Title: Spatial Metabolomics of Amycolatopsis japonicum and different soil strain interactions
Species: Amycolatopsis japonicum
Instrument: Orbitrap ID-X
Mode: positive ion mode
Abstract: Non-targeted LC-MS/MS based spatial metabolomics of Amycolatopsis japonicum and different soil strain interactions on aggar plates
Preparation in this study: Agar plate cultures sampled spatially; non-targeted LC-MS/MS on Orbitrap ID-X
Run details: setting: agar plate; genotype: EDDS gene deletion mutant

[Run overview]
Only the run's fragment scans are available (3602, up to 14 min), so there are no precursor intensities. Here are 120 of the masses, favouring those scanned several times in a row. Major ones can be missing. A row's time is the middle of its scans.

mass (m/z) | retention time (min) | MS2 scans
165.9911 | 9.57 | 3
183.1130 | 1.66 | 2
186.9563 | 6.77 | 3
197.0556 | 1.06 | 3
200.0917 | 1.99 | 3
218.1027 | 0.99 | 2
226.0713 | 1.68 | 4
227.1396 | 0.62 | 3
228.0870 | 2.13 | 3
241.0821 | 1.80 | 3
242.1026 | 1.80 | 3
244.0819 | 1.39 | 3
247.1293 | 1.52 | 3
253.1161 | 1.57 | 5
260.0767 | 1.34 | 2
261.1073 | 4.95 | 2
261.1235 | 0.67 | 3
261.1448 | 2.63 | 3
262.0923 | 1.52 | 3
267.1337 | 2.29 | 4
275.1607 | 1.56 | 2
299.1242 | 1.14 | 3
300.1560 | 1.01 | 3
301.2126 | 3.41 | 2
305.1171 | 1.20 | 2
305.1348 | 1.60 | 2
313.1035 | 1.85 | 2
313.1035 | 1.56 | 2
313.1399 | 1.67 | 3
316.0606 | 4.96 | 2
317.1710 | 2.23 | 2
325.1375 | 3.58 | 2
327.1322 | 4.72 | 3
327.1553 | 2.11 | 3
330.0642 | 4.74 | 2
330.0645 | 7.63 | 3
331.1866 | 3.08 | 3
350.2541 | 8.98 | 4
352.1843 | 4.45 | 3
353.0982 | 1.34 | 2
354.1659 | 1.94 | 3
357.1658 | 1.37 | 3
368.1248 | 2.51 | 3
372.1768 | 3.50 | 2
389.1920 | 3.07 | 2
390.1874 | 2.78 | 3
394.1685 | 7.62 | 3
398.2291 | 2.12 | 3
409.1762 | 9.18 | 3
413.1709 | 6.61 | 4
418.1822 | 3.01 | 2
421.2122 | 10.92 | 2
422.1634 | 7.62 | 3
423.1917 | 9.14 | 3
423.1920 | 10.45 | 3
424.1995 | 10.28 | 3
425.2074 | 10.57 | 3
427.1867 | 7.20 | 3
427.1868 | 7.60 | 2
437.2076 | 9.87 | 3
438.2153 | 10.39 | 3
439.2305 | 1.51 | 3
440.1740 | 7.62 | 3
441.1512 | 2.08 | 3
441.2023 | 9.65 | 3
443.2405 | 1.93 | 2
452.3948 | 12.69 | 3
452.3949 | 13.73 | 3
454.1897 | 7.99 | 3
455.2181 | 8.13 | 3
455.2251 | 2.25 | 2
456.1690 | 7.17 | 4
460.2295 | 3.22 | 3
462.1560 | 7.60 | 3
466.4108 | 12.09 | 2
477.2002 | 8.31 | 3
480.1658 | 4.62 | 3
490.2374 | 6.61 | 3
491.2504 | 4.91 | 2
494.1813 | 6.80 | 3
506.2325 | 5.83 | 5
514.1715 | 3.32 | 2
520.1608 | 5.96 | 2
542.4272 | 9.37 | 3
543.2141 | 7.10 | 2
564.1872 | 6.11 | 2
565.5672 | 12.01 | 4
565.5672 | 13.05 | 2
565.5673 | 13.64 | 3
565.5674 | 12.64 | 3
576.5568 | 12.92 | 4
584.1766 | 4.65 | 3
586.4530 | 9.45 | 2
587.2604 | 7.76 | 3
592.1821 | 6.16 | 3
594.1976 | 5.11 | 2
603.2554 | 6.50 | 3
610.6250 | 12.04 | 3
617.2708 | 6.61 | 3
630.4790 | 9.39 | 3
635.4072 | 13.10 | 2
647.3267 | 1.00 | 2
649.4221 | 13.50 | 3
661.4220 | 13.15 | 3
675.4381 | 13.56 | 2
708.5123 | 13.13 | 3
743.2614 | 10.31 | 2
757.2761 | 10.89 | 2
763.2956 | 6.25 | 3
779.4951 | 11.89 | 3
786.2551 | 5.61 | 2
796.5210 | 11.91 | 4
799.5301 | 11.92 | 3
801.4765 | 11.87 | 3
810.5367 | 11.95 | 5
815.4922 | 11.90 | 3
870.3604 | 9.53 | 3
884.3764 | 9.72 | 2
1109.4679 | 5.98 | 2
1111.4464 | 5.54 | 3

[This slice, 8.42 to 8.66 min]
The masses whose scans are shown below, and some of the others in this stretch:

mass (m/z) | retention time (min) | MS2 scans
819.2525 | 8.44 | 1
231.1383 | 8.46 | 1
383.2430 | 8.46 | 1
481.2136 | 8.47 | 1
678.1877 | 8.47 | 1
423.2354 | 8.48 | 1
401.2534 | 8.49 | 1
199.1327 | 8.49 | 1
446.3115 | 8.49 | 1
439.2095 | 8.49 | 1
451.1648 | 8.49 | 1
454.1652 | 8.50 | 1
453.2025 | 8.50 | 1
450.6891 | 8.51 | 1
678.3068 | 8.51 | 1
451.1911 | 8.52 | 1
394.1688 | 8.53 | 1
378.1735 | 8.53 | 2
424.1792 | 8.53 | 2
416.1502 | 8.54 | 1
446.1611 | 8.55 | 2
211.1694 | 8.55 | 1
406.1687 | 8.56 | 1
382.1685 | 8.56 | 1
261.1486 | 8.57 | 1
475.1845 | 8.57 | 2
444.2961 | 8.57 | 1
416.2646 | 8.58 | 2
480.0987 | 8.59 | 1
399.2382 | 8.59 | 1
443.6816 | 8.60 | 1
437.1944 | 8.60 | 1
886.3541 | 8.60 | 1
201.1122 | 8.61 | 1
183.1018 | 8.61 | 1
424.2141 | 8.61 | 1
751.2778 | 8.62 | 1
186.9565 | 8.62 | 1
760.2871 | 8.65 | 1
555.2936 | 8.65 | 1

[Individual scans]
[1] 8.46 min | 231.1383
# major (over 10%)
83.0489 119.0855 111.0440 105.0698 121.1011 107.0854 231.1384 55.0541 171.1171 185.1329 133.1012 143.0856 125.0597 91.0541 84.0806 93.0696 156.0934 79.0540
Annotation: Losses from the precursor: CH2O2 to 185.1329, C2H4O2 to 171.1171. By mass alone: 171.1171 C13H15+, 143.0856 C11H11+, 133.1012 C10H13+, 125.0597 C7H9O2+, 121.1011 C9H13+, 119.0855 C9H11+, 111.0440 C6H7O2+, 107.0854 C8H11+, 105.0698 C8H9+, 93.0696 C7H9+, 91.0541 C7H7+, 84.0806 C5H10N+, 83.0489 C5H7O+, 79.0540 C6H7+, 55.0541 C4H7+. Often a marker: 91.0541 (benzyl or tropylium), 84.0806 (lysine or pipecolate immonium); isomers are possible. No formula scored well. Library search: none.

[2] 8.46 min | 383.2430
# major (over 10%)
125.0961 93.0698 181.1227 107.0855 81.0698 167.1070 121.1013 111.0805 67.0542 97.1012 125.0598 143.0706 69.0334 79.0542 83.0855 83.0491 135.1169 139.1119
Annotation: Likely formula C21H34O6 ([M+H]+, ion C21H35O6+).
Annotated peaks: 181.1227 C11H17O2+; 167.1070 C10H15O2+; 143.0706 C7H11O3+; 139.1119 C9H15O+; 135.1169 C10H15+; 125.0961 C8H13O+; 125.0598 C7H9O2+; 121.1013 C9H13+; 111.0805 C7H11O+; 107.0855 C8H11+; 97.1012 C7H13+; 93.0698 C7H9+; 83.0855 C6H11+; 83.0491 C5H7O+; 81.0698 C6H9+; 79.0542 C6H7+; 69.0334 C4H5O+; 67.0542 C5H7+

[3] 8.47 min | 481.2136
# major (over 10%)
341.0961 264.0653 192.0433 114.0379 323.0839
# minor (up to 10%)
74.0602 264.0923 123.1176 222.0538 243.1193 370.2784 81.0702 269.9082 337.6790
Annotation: Ion formula probably C20H38N2O7PS+. Another ion of the same compound would help confirm this.

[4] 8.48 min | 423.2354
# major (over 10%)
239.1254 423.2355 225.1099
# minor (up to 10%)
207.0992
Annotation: [M+Na]+ of C21H36O7; best candidate, uncertain: Bonactin, CCC(O)CC1CCC(C(C)C(=O)OC(C)CC2CCC(C(C)C(=O)O)O2)O1. Class: Carboxylic acids and derivatives.
Chance of each structure for C21H36O7 [M+Na]+: Bonactin, CCC(O)CC1CCC(C(C)C(=O)OC(C)CC2CCC(C(C)C(=O)O)O2)O1, p=0.61; homononactyl nonactate, CCC(CC1CCC(C(C)C(=O)O)O1)OC(=O)C(C)C1CCC(CC(C)O)O1, p=0.12; Feigrisolide C, CCC(O)CC1CCC(O)C(C)C(=O)OC(C)CC2CCC(O2)C(C)C(=O)O1, p=0.05; COC(=O)C(C)C1CCC(CC(C)OC(=O)C(C)C2CCC(CC(C)O)O2)O1 (in silico), p=0.03; none of these, p=0.19
Annotated peaks: 423.2355 C21H36NaO7+ precursor; 239.1254 C11H20NaO4+; 225.1099 C10H18NaO4+; 207.0992 C10H16NaO3+

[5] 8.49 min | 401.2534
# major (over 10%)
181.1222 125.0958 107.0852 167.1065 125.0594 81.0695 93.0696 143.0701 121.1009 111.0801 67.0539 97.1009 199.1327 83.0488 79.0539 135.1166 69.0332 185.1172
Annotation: Appears at about the same time as scan 4, and the two masses fit one molecule, C21H36O7, as [M+Na]+ there and [M+H]+ here. The ion is then C21H37O7+.
Chance of each structure for C21H36O7 [M+H]+: Bonactin, CCC(O)CC1CCC(C(C)C(=O)OC(C)CC2CCC(C(C)C(=O)O)O2)O1, p=0.46; Feigrisolide C, CCC(O)CC1CCC(O)C(C)C(=O)OC(C)CC2CCC(O2)C(C)C(=O)O1, p=0.16; homononactyl nonactate, CCC(CC1CCC(C(C)C(=O)O)O1)OC(=O)C(C)C1CCC(CC(C)O)O1, p=0.11; none of these, p=0.27
Annotated peaks: 199.1327 C11H19O3+; 185.1172 C10H17O3+; 181.1222 C11H17O2+; 167.1065 C10H15O2+; 143.0701 C7H11O3+; 135.1166 C10H15+; 125.0958 C8H13O+; 125.0594 C7H9O2+; 121.1009 C9H13+; 111.0801 C7H11O+; 107.0852 C8H11+; 97.1009 C7H13+; 93.0696 C7H9+; 83.0488 C5H7O+; 81.0695 C6H9+; 79.0539 C6H7+; 69.0332 C4H5O+; 67.0539 C5H7+

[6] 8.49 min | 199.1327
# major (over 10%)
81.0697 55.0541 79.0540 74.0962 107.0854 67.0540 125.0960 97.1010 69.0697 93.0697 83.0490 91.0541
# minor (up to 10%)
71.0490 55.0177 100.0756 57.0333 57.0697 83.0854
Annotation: Composition C11H19O3+; not identified further.
Annotated peaks: 125.0960 C8H13O+ (loss of C3H6O2); 107.0854 C8H11+ (loss of C3H8O3); 97.1010 C7H13+; 93.0697 C7H9+; 91.0541 C7H7+; 83.0854 C6H11+; 83.0490 C5H7O+; 81.0697 C6H9+; 79.0540 C6H7+; 71.0490 C4H7O+; 69.0697 C5H9+; 67.0540 C5H7+; 57.0697 C4H9+; 57.0333 C3H5O+; 55.0541 C4H7+; 55.0177 C3H3O+

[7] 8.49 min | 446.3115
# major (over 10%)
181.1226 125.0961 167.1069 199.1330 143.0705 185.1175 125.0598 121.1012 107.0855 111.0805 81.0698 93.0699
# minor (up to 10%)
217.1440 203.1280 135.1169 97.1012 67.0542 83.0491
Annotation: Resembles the [M+NH4]+ spectrum of Bonactin (CCC(O)CC1CCC(C(C)C(=O)OC(C)CC2CCC(C(C)C(=O)O)O2)O1, m/z 418.2799); the precursor differs by +C2H4. So [M+NH4]+ of C23H40O7.
Annotated peaks: 217.1440 C11H21O4+; 203.1280 C10H19O4+; 199.1330 C11H19O3+; 185.1175 C10H17O3+; 181.1226 C11H17O2+; 167.1069 C10H15O2+; 143.0705 C7H11O3+; 135.1169 C10H15+; 125.0961 C8H13O+; 125.0598 C7H9O2+; 121.1012 C9H13+; 111.0805 C7H11O+; 107.0855 C8H11+; 97.1012 C7H13+; 93.0699 C7H9+; 83.0491 C5H7O+; 81.0698 C6H9+

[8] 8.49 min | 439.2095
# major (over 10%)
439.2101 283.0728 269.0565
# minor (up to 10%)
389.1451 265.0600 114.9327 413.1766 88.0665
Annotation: Comes out with scan 4, and together they fit one molecule, C21H36O7, as [M+Na]+ there and [M+K]+ here. So this ion is probably C21H36KO7+.

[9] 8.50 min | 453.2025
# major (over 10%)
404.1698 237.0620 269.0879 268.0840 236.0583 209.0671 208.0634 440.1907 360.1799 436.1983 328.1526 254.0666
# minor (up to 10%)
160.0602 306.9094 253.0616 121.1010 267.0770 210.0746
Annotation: Ion formula probably C25H29N2O6+. A better scan would help confirm this.

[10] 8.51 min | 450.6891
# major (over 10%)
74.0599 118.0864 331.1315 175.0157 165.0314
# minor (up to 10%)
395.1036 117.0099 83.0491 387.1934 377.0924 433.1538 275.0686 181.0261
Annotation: By mass alone: 118.0864 C5H12NO2+, 83.0491 C5H7O+, 74.0599 C3H8NO+. No formula scored well. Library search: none.

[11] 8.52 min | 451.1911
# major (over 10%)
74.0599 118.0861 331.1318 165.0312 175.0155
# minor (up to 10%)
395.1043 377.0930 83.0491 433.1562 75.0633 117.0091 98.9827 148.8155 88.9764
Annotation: By mass alone: 118.0861 C5H12NO2+, 83.0491 C5H7O+, 74.0599 C3H8NO+. No formula scored well. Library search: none.

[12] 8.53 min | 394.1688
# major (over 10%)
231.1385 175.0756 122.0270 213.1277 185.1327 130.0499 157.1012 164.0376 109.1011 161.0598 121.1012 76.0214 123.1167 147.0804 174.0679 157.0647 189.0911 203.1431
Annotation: Likely formula C20H27NO5S ([M+H]+, ion C20H28NO5S+).
Annotated peaks: 231.1385 C15H19O2+; 213.1277 C15H17O+; 203.1431 C14H19O+; 189.0911 C12H13O2+; 185.1327 C14H17+; 175.0756 C11H11O2+; 174.0679 C11H10O2+•; 164.0376 C5H10NO3S+; 161.0598 C10H9O2+; 157.1012 C12H13+; 157.0647 C11H9O+; 147.0804 C10H11O+; 130.0499 C5H8NO3+; 123.1167 C9H15+; 122.0270 C3H8NO2S+; 121.1012 C9H13+; 109.1011 C8H13+; 76.0214 C2H6NS+

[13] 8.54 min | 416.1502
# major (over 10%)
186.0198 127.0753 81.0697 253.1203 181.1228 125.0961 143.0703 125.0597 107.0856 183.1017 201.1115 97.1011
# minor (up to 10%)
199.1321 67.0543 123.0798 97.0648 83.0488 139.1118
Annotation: Appears at about the same time as scan 12, and the two masses fit one molecule, C20H27NO5S, as [M+H]+ there and [M+Na]+ here. That would make the ion C20H27NNaO5S+.
Annotated peaks: 253.1203 C15H18NaO2+; 201.1115 C10H17O4+; 199.1321 C11H19O3+; 186.0198 C5H9NNaO3S+; 183.1017 C10H15O3+; 181.1228 C11H17O2+; 143.0703 C7H11O3+; 139.1118 C9H15O+; 127.0753 C7H11O2+; 125.0961 C8H13O+; 125.0597 C7H9O2+; 123.0798 C8H11O+; 107.0856 C8H11+; 97.1011 C7H13+; 97.0648 C6H9O+; 83.0488 C5H7O+; 81.0697 C6H9+; 67.0543 C5H7+

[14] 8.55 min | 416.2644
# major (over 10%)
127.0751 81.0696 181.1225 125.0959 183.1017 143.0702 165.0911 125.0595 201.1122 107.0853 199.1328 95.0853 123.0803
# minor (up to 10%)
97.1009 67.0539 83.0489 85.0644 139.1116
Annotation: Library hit: 2-[5-[2-[2-[5-(2-oxopropyl)oxolan-2-yl]propanoyloxy]butyl]oxolan-2-yl]propanoic acid; C21H34O7; [M+NH4]+; CCC(CC1CCC(C(C)C(=O)O)O1)OC(=O)C(C)C1CCC(CC(C)=O)O1. Compound class: Carboxylic acids and derivatives.
Annotated peaks: 201.1122 C10H17O4+ (*OC(=O)C(C)C1CCC(CC(C)=O)O1); 199.1328 C11H19O3+ (*C(CC)CC1CCC(C(C)C(=O)O)O1); 183.1017 C10H15O3+ (*C(=O)C(C)C1CCC(CC(C)=O)O1); 181.1225 C11H17O2+; 165.0911 C10H13O2+; 143.0702 C7H11O3+ (*C1CCC(C(C)C(=O)O)O1); 139.1116 C9H15O+; 127.0751 C7H11O2+ (*C1CCC(CC(C)=O)O1); 125.0959 C8H13O+; 125.0595 C7H9O2+; 123.0803 C8H11O+; 107.0853 C8H11+; 97.1009 C7H13+; 95.0853 C7H11+; 85.0644 C5H9O+; 83.0489 C5H7O+; 81.0696 C6H9+; 67.0539 C5H7+

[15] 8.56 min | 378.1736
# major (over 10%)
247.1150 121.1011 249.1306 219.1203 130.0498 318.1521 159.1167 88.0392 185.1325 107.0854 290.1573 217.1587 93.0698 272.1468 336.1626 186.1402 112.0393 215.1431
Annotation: Ion formula probably C20H28NO4S+.
Annotated peaks: 336.1626 C18H26NO3S+ (loss of C2H2O); 318.1521 C18H24NO2S+ (loss of C2H4O2); 290.1573 C17H24NOS+ (loss of C3H4O3); 272.1468 C17H22NS+; 249.1306 C15H21OS+; 247.1150 C15H19OS+; 219.1203 C14H19S+; 217.1587 C15H21O+; 215.1431 C15H19O+; 186.1402 C14H18+•; 185.1325 C14H17+; 159.1167 C12H15+; 130.0498 C5H8NO3+; 121.1011 C9H13+; 112.0393 C5H6NO2+; 107.0854 C8H11+; 93.0698 C7H9+; 88.0392 C3H6NO2+

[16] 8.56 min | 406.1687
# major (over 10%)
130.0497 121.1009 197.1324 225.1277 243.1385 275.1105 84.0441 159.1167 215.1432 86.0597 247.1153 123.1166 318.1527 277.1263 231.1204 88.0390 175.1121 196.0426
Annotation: Likely formula C21H27NO5S ([M+H]+, ion C21H28NO5S+). Class: Carboxylic acids and derivatives.
Annotated peaks: 318.1527 C18H24NO2S+ (loss of C3H4O3); 277.1263 C16H21O2S+; 275.1105 C16H19O2S+; 247.1153 C15H19OS+; 243.1385 C16H19O2+; 231.1204 C15H19S+; 225.1277 C16H17O+; 215.1432 C15H19O+; 197.1324 C15H17+; 196.0426 C9H10NO2S+; 175.1121 C12H15O+; 159.1167 C12H15+; 130.0497 C5H8NO3+; 123.1166 C9H15+; 121.1009 C9H13+; 88.0390 C3H6NO2+; 86.0597 C4H8NO+; 84.0441 C4H6NO+

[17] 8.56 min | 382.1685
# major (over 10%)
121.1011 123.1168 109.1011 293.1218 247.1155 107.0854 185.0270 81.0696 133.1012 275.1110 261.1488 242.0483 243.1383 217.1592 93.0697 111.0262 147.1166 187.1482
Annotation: Likely formula C19H27NO5S ([M+H]+, ion C19H28NO5S+).
Annotated peaks: 261.1488 C16H21O3+; 247.1155 C15H19OS+; 243.1383 C16H19O2+; 242.0483 C10H12NO4S+; 217.1592 C15H21O+; 187.1482 C14H19+; 185.0270 C8H9O3S+; 147.1166 C11H15+; 133.1012 C10H13+; 123.1168 C9H15+; 121.1011 C9H13+; 111.0262 C6H7S+; 109.1011 C8H13+; 107.0854 C8H11+; 93.0697 C7H9+; 81.0696 C6H9+

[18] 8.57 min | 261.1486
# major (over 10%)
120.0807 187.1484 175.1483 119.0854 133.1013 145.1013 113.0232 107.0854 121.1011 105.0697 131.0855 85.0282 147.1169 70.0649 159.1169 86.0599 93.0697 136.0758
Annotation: Losses from the precursor: C2H2O3 to 187.1484, C3H2O3 to 175.1483. By mass alone: 159.1169 C12H15+, 147.1169 C11H15+, 145.1013 C11H13+, 133.1013 C10H13+, 131.0855 C10H11+, 121.1011 C9H13+, 119.0854 C9H11+, 113.0232 C5H5O3+, 107.0854 C8H11+, 105.0697 C8H9+, 93.0697 C7H9+, 86.0599 C4H8NO+, 85.0282 C4H5O2+, 70.0649 C4H8N+. Often a marker: 70.0649 (proline immonium); isomers are possible. No formula scored well. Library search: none.

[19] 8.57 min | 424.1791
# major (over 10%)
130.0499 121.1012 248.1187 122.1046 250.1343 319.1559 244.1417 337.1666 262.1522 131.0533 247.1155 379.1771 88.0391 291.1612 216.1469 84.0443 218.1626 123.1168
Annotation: Ion formula probably C21H30NO6S+. Another ion of the same compound would help confirm this.
Annotated peaks: 337.1666 C21H23NO3+•; 319.1559 C21H21NO2+•; 291.1612 C20H21NO+•; 250.1343 C18H18O+•; 248.1187 C18H16O+•; 247.1155 C15H19OS+; 130.0499 C5H8NO3+; 123.1168 C9H15+; 121.1012 C9H13+; 88.0391 C3H6NO2+; 84.0443 C4H6NO+

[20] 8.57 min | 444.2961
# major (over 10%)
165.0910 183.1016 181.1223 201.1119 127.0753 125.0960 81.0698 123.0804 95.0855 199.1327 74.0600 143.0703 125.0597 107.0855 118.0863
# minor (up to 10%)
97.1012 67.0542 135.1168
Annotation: Composition C23H42NO7+; not identified further. Class: Carboxylic acids and derivatives.
Annotated peaks: 201.1119 C10H17O4+; 199.1327 C11H19O3+; 183.1016 C10H15O3+; 181.1223 C11H17O2+; 165.0910 C10H13O2+; 143.0703 C7H11O3+; 135.1168 C10H15+; 127.0753 C7H11O2+; 125.0960 C8H13O+; 125.0597 C7H9O2+; 123.0804 C8H11O+; 107.0855 C8H11+; 97.1012 C7H13+; 95.0855 C7H11+; 81.0698 C6H9+; 67.0542 C5H7+

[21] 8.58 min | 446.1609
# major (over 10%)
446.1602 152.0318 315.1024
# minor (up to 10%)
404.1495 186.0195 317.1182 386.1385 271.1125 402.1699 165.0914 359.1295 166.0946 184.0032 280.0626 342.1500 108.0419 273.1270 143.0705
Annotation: Ion formula probably C21H29NNaO6S+. Another ion of the same compound would help confirm this.
Annotated peaks: 446.1602 C21H29NNaO6S+ precursor; 404.1495 C19H27NNaO5S+ (loss of C2H2O); 402.1699 C20H29NNaO4S+ (loss of CO2); 386.1385 C19H25NNaO4S+ (loss of C2H4O2); 359.1295 C18H24NaO4S+ (loss of C3H5NO2); 342.1500 C18H25NNaO2S+; 317.1182 C16H22NaO3S+; 315.1024 C16H20NaO3S+; 186.0195 C5H9NNaO3S+; 165.0914 C10H13O2+; 152.0318 C5H7NNaO3+; 108.0419 C4H7NNaO+

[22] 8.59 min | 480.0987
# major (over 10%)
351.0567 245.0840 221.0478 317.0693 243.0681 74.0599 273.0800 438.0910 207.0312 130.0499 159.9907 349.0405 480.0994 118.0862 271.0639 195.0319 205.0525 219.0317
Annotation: Losses from the precursor: C5H7NO3 to 351.0567. By mass alone: 130.0499 C5H8NO3+, 118.0862 C5H12NO2+, 74.0599 C3H8NO+. No formula scored well. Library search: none.

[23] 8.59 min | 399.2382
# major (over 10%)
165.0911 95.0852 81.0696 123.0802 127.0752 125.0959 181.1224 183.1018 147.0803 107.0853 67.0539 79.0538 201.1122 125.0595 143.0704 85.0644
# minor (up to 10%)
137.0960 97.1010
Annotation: Elutes with scan 14, and together they fit one molecule, C21H34O7, as [M+NH4]+ there and [M+H]+ here. That would make the ion C21H35O7+.
Annotated peaks: 201.1122 C10H17O4+; 183.1018 C10H15O3+; 181.1224 C11H17O2+; 165.0911 C10H13O2+; 147.0803 C10H11O+; 143.0704 C7H11O3+; 137.0960 C9H13O+; 127.0752 C7H11O2+; 125.0959 C8H13O+; 125.0595 C7H9O2+; 123.0802 C8H11O+; 107.0853 C8H11+; 97.1010 C7H13+; 95.0852 C7H11+; 85.0644 C5H9O+; 81.0696 C6H9+; 79.0538 C6H7+; 67.0539 C5H7+

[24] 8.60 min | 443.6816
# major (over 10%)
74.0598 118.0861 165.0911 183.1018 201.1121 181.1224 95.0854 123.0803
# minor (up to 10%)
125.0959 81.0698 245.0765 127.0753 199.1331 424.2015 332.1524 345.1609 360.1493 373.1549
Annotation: By mass alone: 165.0911 C10H13O2+, 127.0753 C7H11O2+, 125.0959 C8H13O+, 123.0803 C8H11O+, 118.0861 C5H12NO2+, 95.0854 C7H11+, 81.0698 C6H9+, 74.0598 C3H8NO+. No formula scored well. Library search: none.

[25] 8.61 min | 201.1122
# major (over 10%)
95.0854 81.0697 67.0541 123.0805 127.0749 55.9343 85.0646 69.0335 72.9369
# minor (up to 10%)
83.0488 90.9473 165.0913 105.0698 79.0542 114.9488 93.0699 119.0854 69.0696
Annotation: Composition C10H17O4+; not identified further.
Annotated peaks: 165.0913 C10H13O2+ (loss of 2 H2O); 127.0749 C7H11O2+ (loss of C3H6O2); 123.0805 C8H11O+ (loss of C2H6O3); 119.0854 C9H11+; 105.0698 C8H9+; 95.0854 C7H11+; 93.0699 C7H9+; 85.0646 C5H9O+; 83.0488 C5H7O+; 81.0697 C6H9+; 79.0542 C6H7+; 69.0696 C5H9+; 69.0335 C4H5O+; 67.0541 C5H7+

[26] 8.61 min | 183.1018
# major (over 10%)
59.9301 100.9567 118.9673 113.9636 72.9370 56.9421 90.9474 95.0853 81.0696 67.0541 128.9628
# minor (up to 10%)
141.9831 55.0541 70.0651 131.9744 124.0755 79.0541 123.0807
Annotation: Likely formula C10H14O3 ([M+H]+, ion C10H15O3+). Much of the strong signal is not assigned to this ion.

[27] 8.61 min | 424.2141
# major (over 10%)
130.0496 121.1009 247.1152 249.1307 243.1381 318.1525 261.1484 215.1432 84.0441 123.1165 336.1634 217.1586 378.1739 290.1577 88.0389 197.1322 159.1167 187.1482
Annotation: By mass alone: 159.1167 C12H15+, 130.0496 C5H8NO3+, 123.1165 C9H15+, 121.1009 C9H13+, 88.0389 C3H6NO2+, 84.0441 C4H6NO+. Often a marker: 84.0441 (glutamate or glutamine fragment); isomers are possible. Ranked ion formulas (unconfirmed): C22H34NO5S+, score 0.32. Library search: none.

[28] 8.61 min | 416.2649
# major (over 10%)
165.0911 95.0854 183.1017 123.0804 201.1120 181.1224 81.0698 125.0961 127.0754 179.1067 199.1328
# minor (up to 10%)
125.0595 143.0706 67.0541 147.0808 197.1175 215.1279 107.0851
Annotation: Putatively 2-[5-[2-[2-[5-(2-oxopropyl)oxolan-2-yl]propanoyloxy]butyl]oxolan-2-yl]propanoic acid (C21H34O7, [M+NH4]+): CCC(CC1CCC(C(C)C(=O)O)O1)OC(=O)C(C)C1CCC(CC(C)=O)O1. Belongs to Organic acids and derivatives > Carboxylic acids and derivatives.
Annotated peaks: 201.1120 C10H17O4+ (*OC(=O)C(C)C1CCC(CC(C)=O)O1); 199.1328 C11H19O3+ (*C(CC)CC1CCC(C(C)C(=O)O)O1); 183.1017 C10H15O3+ (*C(=O)C(C)C1CCC(CC(C)=O)O1); 181.1224 C11H17O2+; 165.0911 C10H13O2+; 147.0808 C10H11O+; 143.0706 C7H11O3+ (*C1CCC(C(C)C(=O)O)O1); 127.0754 C7H11O2+ (*C1CCC(CC(C)=O)O1); 125.0961 C8H13O+; 125.0595 C7H9O2+; 123.0804 C8H11O+; 107.0851 C8H11+; 95.0854 C7H11+; 81.0698 C6H9+; 67.0541 C5H7+

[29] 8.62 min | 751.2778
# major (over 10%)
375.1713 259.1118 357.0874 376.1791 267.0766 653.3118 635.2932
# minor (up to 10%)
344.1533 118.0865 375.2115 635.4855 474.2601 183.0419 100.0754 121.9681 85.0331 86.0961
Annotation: By mass alone: 118.0865 C5H12NO2+, 100.0754 C5H10NO+. Ranked ion formulas (unconfirmed): C39H44N4NaO8S+, score 0.09. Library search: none.

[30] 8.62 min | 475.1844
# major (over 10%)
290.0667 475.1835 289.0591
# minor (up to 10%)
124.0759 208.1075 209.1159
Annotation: Ion formula probably C25H28N2NaO6+. Another ion of the same compound would help confirm this.
Annotated peaks: 475.1835 C25H28N2NaO6+ precursor; 290.0667 C14H12NO6+; 289.0591 C15H10N2NaO3+; 124.0759 C7H10NO+

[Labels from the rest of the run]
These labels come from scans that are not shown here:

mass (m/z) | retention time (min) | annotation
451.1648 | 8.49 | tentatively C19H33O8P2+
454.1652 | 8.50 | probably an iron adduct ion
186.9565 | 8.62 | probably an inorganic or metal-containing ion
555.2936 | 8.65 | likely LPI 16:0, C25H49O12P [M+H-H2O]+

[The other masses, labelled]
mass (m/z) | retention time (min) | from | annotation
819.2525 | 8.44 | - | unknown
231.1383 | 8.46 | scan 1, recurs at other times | unknown (perhaps background, or a peak's tail)
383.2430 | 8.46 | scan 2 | probably C21H34O6 [M+H]+
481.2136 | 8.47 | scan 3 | tentatively C20H38N2O7PS+
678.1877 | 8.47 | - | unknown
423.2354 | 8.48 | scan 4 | tentatively Bonactin, C21H36O7 [M+Na]+
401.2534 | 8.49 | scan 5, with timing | probably [M+H]+ of the molecule that gives 423.2354 (tentatively Bonactin)
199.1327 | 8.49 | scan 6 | C11H19O3+
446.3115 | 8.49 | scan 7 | probably C23H40O7 [M+NH4]+
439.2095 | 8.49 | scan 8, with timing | probably [M+K]+ of the molecule that gives 423.2354 (tentatively Bonactin)
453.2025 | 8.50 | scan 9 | tentatively C25H29N2O6+
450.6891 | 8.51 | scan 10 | unknown
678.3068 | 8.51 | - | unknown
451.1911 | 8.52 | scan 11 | unknown
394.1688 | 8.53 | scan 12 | probably C20H27NO5S [M+H]+
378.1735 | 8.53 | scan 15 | tentatively C20H28NO4S+
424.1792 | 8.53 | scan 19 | tentatively C21H30NO6S+
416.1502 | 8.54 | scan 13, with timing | probably [M+Na]+ of the molecule that gives 394.1688 (C20H27NO5S)
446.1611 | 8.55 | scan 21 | tentatively C21H29NNaO6S+
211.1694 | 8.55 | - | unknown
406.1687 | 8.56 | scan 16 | probably C21H27NO5S [M+H]+
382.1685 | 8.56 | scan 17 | probably C19H27NO5S [M+H]+
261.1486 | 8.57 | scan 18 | unknown
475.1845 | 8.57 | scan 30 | tentatively C25H28N2NaO6+
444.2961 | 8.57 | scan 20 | C23H42NO7+
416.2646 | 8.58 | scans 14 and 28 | putatively 2-[5-[2-[2-[5-(2-oxopropyl)oxolan-2-yl]propanoyloxy]butyl]oxolan-2-yl]propanoic acid, C21H34O7 [M+NH4]+
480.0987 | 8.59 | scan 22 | unknown
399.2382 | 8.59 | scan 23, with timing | probably [M+H]+ of the molecule that gives 416.2646 (C21H34O7)
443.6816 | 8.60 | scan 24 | unknown
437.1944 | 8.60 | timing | probably [M+K]+ of the molecule that gives 416.2646 (C21H34O7)
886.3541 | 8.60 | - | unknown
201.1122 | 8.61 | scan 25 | C10H17O4+
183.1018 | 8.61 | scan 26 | probably C10H14O3 [M+H]+ (the spectrum may be mixed)
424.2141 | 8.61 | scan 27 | unknown
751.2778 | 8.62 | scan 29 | unknown
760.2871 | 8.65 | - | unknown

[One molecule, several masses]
- At 8.48 min, 3 masses probably come from one molecule, tentatively Bonactin (C21H36O7): 423.2354 [M+Na]+, 401.2534 [M+H]+ and 439.2095 [M+K]+.
- At 8.53 min, 2 masses probably come from one molecule, C20H27NO5S: 394.1688 [M+H]+ and 416.1502 [M+Na]+.
- At 8.58 min, 3 masses probably come from one molecule, putatively 2-[5-[2-[2-[5-(2-oxopropyl)oxolan-2-yl]propanoyloxy]butyl]oxolan-2-yl]propanoic acid (C21H34O7): 416.2646 [M+NH4]+, 399.2382 [M+H]+ and 437.1944 [M+K]+.